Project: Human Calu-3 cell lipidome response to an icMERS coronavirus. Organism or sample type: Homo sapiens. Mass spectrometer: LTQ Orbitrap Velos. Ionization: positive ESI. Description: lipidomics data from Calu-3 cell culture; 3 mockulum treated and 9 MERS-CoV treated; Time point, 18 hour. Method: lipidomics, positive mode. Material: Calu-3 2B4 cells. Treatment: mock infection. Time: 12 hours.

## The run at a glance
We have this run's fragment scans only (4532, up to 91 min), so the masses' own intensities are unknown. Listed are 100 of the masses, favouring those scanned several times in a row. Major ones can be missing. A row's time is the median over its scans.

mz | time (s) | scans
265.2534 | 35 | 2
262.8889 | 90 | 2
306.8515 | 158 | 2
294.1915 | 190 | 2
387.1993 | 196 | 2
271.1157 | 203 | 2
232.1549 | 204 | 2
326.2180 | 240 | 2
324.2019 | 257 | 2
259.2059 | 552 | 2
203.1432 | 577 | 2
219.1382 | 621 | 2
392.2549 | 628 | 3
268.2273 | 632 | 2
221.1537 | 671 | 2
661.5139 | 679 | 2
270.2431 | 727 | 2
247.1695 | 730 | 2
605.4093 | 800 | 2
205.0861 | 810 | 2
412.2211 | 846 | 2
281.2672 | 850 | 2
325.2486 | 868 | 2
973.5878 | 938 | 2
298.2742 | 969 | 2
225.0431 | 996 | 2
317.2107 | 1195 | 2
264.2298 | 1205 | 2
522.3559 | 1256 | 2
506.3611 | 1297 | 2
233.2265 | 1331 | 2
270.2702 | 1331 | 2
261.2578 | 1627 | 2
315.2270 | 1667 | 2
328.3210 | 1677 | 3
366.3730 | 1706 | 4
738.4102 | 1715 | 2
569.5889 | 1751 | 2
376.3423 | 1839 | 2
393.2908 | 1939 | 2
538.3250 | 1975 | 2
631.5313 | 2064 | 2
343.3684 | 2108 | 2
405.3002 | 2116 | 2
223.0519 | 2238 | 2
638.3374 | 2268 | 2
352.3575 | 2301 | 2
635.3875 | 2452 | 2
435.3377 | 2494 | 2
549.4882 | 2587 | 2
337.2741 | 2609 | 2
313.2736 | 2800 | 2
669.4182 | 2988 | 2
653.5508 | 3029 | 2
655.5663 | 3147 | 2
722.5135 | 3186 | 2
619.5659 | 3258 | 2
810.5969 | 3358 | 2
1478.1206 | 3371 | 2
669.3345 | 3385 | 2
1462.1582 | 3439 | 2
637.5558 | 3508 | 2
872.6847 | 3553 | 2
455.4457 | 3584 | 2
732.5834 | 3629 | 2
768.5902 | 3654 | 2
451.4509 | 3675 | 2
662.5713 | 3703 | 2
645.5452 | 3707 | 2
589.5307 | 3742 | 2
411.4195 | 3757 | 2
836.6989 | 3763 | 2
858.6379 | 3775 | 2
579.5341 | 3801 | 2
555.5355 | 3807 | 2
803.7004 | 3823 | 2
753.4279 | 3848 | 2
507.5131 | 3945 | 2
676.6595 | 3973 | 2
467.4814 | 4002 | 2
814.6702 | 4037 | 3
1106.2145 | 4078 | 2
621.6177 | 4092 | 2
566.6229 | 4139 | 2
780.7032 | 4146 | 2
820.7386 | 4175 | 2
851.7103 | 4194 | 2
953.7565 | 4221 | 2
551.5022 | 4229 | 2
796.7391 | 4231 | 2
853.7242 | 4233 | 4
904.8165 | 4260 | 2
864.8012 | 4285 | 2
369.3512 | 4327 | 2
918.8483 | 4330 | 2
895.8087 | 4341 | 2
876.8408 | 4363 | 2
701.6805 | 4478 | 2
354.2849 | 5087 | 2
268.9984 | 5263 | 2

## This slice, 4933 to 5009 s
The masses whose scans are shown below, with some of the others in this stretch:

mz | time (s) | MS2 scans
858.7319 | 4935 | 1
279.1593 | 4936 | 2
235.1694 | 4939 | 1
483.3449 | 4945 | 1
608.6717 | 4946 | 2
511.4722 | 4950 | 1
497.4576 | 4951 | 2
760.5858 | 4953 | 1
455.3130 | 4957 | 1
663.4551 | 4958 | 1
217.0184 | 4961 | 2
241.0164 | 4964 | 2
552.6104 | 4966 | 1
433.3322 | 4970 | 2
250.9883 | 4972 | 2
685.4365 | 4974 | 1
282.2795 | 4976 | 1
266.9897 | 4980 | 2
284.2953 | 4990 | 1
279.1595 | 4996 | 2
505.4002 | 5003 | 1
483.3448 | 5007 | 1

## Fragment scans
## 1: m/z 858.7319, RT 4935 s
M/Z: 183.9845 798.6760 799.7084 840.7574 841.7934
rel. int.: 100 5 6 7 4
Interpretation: Composition C50H101NO7P+; not identified further. This scan alone may not settle the call.

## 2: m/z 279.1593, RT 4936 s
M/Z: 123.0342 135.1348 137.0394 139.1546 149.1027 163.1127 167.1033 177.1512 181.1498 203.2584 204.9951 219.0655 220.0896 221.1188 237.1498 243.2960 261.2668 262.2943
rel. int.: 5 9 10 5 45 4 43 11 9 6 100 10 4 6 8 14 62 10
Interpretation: Composition C16H23O4+; not identified further. This scan alone may not settle the call. Much of the strong signal is not assigned to this ion.

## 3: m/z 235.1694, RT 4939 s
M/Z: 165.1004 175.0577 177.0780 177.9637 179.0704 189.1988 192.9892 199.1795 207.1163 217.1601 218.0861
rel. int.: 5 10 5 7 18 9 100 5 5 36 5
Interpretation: C15H23O2+; most likely C15H22O2 as [M+H]+. No structure assigned. Much of the strong signal is not assigned to this ion.

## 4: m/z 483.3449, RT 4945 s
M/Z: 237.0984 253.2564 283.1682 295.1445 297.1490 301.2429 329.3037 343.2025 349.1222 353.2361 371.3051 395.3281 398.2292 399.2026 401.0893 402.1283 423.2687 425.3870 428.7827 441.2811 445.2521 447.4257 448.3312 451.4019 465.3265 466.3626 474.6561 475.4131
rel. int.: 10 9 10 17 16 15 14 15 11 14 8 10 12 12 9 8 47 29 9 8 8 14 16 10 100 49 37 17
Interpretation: Best ion formula, uncertain: C29H48NaO4+. This ion alone may not settle the call.

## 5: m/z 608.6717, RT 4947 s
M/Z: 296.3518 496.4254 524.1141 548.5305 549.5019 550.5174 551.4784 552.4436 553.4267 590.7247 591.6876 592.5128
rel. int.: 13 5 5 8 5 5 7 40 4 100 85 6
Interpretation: Likely inorganic or metal-containing ion.

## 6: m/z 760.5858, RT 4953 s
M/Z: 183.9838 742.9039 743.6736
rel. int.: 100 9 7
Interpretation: Best ion formula, uncertain: C42H83NO8P+. This scan alone may not settle the call. Much of the strong signal is not assigned to this ion.

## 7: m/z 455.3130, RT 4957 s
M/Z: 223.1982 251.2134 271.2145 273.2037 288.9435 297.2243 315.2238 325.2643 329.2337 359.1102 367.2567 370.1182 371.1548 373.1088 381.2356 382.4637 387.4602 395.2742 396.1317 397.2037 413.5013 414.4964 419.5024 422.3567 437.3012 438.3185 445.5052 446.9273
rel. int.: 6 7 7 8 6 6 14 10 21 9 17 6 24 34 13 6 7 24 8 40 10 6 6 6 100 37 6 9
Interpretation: Best ion formula, uncertain: C27H44NaO4+. This ion alone may not settle the call.

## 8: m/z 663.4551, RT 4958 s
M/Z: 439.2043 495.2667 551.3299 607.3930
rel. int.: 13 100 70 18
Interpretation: Tentatively Tris(2,4-di-tert-butylphenyl)phosphate, CC(C)(C)c1ccc(OP(=O)(Oc2ccc(C(C)(C)C)cc2C(C)(C)C)Oc2ccc(C(C)(C)C)cc2C(C)(C)C)c(C(C)(C)C)c1 (C42H63O4P, [M+H]+). Likely class: Organic phosphoric acids and derivatives.
Ranked candidates for C42H63O4P [M+H]+:
  Tris(2,4-di-tert-butylphenyl)phosphate, CC(C)(C)c1ccc(OP(=O)(Oc2ccc(C(C)(C)C)cc2C(C)(C)C)Oc2ccc(C(C)(C)C)cc2C(C)(C)C)c(C(C)(C)C)c1, p=54%
  tris(3,5-ditert-butylphenyl) phosphate, CC(C)(C)c1cc(OP(=O)(Oc2cc(C(C)(C)C)cc(C(C)(C)C)c2)Oc2cc(C(C)(C)C)cc(C(C)(C)C)c2)cc(C(C)(C)C)c1, p=4%
  not listed, p=42%
Annotated peaks:
  m/z 439.2043 C26H32O4P+
  m/z 495.2667 C30H40O4P+
  m/z 551.3299 C34H48O4P+
  m/z 607.3930 C38H56O4P+ (C4H8 lost)

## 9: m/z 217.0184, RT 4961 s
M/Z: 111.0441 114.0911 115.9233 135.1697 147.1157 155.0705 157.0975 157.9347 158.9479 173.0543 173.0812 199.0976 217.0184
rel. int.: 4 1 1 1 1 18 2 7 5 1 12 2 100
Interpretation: Fragments with one fitting formula: 111.0441 C6H7O2+.

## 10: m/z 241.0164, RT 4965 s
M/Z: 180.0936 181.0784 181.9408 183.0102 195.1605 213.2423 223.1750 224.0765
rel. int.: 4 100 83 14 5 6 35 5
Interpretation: Likely inorganic or metal-containing ion. This scan alone may not settle the call.

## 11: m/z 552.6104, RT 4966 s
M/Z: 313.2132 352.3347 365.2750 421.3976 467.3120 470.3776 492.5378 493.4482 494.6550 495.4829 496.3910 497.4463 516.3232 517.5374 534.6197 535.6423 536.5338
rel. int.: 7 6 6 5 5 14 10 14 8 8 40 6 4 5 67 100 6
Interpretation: Best ion formula, uncertain: C37H78NO+. This scan alone may not settle the call.

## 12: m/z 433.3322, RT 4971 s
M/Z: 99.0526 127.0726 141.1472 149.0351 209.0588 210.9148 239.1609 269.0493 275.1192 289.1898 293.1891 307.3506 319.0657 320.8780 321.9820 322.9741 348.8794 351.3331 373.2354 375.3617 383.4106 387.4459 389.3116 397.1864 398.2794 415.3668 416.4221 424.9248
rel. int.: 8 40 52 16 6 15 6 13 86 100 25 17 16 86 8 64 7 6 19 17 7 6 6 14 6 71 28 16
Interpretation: Best ion formula, uncertain: C27H45O4+. This scan alone may not settle the call. Much of the strong signal is not assigned to this ion.

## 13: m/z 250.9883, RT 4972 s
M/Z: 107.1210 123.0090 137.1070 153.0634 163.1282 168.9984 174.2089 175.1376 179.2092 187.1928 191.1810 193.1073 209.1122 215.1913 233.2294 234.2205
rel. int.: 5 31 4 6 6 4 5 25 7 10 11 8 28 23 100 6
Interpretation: Likely inorganic or metal-containing ion. This scan alone may not settle the call.

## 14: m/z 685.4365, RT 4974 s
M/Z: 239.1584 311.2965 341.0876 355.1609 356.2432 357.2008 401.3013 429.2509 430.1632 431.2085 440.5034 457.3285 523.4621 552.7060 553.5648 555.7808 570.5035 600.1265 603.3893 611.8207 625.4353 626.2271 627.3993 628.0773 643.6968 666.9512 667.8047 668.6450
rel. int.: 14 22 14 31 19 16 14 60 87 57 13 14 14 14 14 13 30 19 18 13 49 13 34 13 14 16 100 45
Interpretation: Composition C42H63NaO4P+; not identified further. This ion alone may not settle the call.

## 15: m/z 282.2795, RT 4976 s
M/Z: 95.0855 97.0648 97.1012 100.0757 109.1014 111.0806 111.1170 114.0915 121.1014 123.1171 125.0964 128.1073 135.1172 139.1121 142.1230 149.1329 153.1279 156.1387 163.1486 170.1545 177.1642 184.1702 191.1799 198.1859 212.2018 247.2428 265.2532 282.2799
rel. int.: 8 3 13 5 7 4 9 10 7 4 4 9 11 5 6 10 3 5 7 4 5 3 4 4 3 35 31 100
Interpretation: A weak lead: FA 18:1 amide, C18H35NO, [M+H]+.
Annotated peaks:
  m/z 95.0855 C7H11+
  m/z 97.0648 C6H9O+
  m/z 97.1012 C7H13+
  m/z 100.0757 C5H10NO+
  m/z 109.1014 C8H13+
  m/z 111.0806 C7H11O+
  m/z 111.1170 C8H15+
  m/z 114.0915 C6H12NO+
  m/z 121.1014 C9H13+
  m/z 123.1171 C9H15+
  m/z 125.0964 C8H13O+
  m/z 128.1073 C7H14NO+
  m/z 135.1172 C10H15+
  m/z 139.1121 C9H15O+
  m/z 142.1230 C8H16NO+
  m/z 149.1329 C11H17+
  m/z 153.1279 C10H17O+
  m/z 156.1387 C9H18NO+
  m/z 170.1545 C10H20NO+
  m/z 184.1702 C11H22NO+ (C7H14 lost)
  m/z 198.1859 C12H24NO+ (C6H12 lost)
  m/z 212.2018 C13H26NO+ (C5H10 lost)
  m/z 247.2428 C18H31+ (H2O + NH3 lost)
  m/z 265.2532 C18H33O+ (NH3 lost)
  m/z 282.2799 C18H36NO+ (precursor)

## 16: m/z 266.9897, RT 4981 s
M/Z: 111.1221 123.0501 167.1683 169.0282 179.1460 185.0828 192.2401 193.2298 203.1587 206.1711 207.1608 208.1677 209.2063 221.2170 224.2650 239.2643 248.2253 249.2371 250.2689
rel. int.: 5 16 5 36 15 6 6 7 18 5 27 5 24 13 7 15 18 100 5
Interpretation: Likely inorganic or metal-containing ion. This scan alone may not settle the call.

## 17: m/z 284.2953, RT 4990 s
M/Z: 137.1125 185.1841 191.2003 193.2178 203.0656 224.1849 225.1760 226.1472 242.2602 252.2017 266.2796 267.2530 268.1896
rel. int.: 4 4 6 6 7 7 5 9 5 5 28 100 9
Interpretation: Best ion formula, uncertain: C18H38NO+. Much of the strong signal is not assigned to this ion.

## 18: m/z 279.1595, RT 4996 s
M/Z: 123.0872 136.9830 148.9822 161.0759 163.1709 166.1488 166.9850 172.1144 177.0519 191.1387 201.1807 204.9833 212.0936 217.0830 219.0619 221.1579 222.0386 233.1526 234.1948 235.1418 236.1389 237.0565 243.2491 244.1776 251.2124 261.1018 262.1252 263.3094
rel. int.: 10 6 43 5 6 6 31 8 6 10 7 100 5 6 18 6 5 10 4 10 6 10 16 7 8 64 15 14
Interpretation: Composition C16H23O4+; not identified further. This scan alone may not settle the call. Much of the strong signal is not assigned to this ion.

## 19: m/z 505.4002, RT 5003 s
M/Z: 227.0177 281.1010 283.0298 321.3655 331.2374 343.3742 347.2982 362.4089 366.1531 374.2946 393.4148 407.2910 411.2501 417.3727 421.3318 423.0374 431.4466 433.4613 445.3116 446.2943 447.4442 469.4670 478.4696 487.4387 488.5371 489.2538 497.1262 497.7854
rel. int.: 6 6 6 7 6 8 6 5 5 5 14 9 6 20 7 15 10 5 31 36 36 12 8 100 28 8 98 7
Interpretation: Best ion formula, uncertain: C30H53N2O4+. This scan alone may not settle the call. Much of the strong signal is not assigned to this ion.

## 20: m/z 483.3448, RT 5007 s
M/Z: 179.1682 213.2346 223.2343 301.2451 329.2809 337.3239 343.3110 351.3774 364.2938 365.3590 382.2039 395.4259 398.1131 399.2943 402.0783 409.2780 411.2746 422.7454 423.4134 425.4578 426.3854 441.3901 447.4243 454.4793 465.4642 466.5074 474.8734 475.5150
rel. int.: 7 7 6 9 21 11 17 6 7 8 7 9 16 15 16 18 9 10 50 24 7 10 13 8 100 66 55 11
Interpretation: Best ion formula, uncertain: C29H48NaO4+. This ion alone may not settle the call.

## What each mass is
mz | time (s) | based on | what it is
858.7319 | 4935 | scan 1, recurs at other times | probably C50H101NO7P+ (perhaps background, or a peak's tail)
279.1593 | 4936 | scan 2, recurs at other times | probably C16H23O4+ (the spectrum may be mixed) (perhaps background, or a peak's tail)
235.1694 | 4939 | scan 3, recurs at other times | probably C15H22O2 [M+H]+ (the spectrum may be mixed) (perhaps background, or a peak's tail)
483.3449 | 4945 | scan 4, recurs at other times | tentatively C29H48NaO4+ (perhaps background, or a peak's tail)
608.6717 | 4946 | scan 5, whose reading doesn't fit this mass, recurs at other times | no label (perhaps background, or a peak's tail)
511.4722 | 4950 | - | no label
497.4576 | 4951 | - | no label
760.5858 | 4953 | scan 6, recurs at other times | tentatively C42H83NO8P+ (the spectrum may be mixed) (perhaps background, or a peak's tail)
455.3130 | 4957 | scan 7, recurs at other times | tentatively C27H44NaO4+ (perhaps background, or a peak's tail)
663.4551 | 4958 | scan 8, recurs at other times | tentatively Tris(2,4-di-tert-butylphenyl)phosphate, C42H63O4P [M+H]+, usually a lab contaminant (perhaps background, or a peak's tail)
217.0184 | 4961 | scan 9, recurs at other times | no label (perhaps background, or a peak's tail)
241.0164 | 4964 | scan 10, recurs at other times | probably an inorganic or metal-containing ion (perhaps background, or a peak's tail)
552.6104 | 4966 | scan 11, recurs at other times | tentatively C37H78NO+ (perhaps background, or a peak's tail)
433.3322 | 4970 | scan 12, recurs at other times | tentatively C27H45O4+ (the spectrum may be mixed) (perhaps background, or a peak's tail)
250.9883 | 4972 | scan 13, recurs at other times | probably an inorganic or metal-containing ion (perhaps background, or a peak's tail)
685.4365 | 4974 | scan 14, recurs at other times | probably C42H63NaO4P+ (perhaps background, or a peak's tail)
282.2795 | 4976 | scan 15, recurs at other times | tentatively FA 18:1 amide, C18H35NO [M+H]+, usually a lab contaminant (perhaps background, or a peak's tail)
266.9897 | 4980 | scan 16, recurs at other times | probably an inorganic or metal-containing ion (perhaps background, or a peak's tail)
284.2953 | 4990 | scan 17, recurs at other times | tentatively C18H38NO+ (the spectrum may be mixed) (perhaps background, or a peak's tail)
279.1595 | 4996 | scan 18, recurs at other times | probably C16H23O4+ (the spectrum may be mixed) (perhaps background, or a peak's tail)
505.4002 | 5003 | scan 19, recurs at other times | tentatively C30H53N2O4+ (the spectrum may be mixed) (perhaps background, or a peak's tail)
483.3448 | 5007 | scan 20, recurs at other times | tentatively C29H48NaO4+ (perhaps background, or a peak's tail)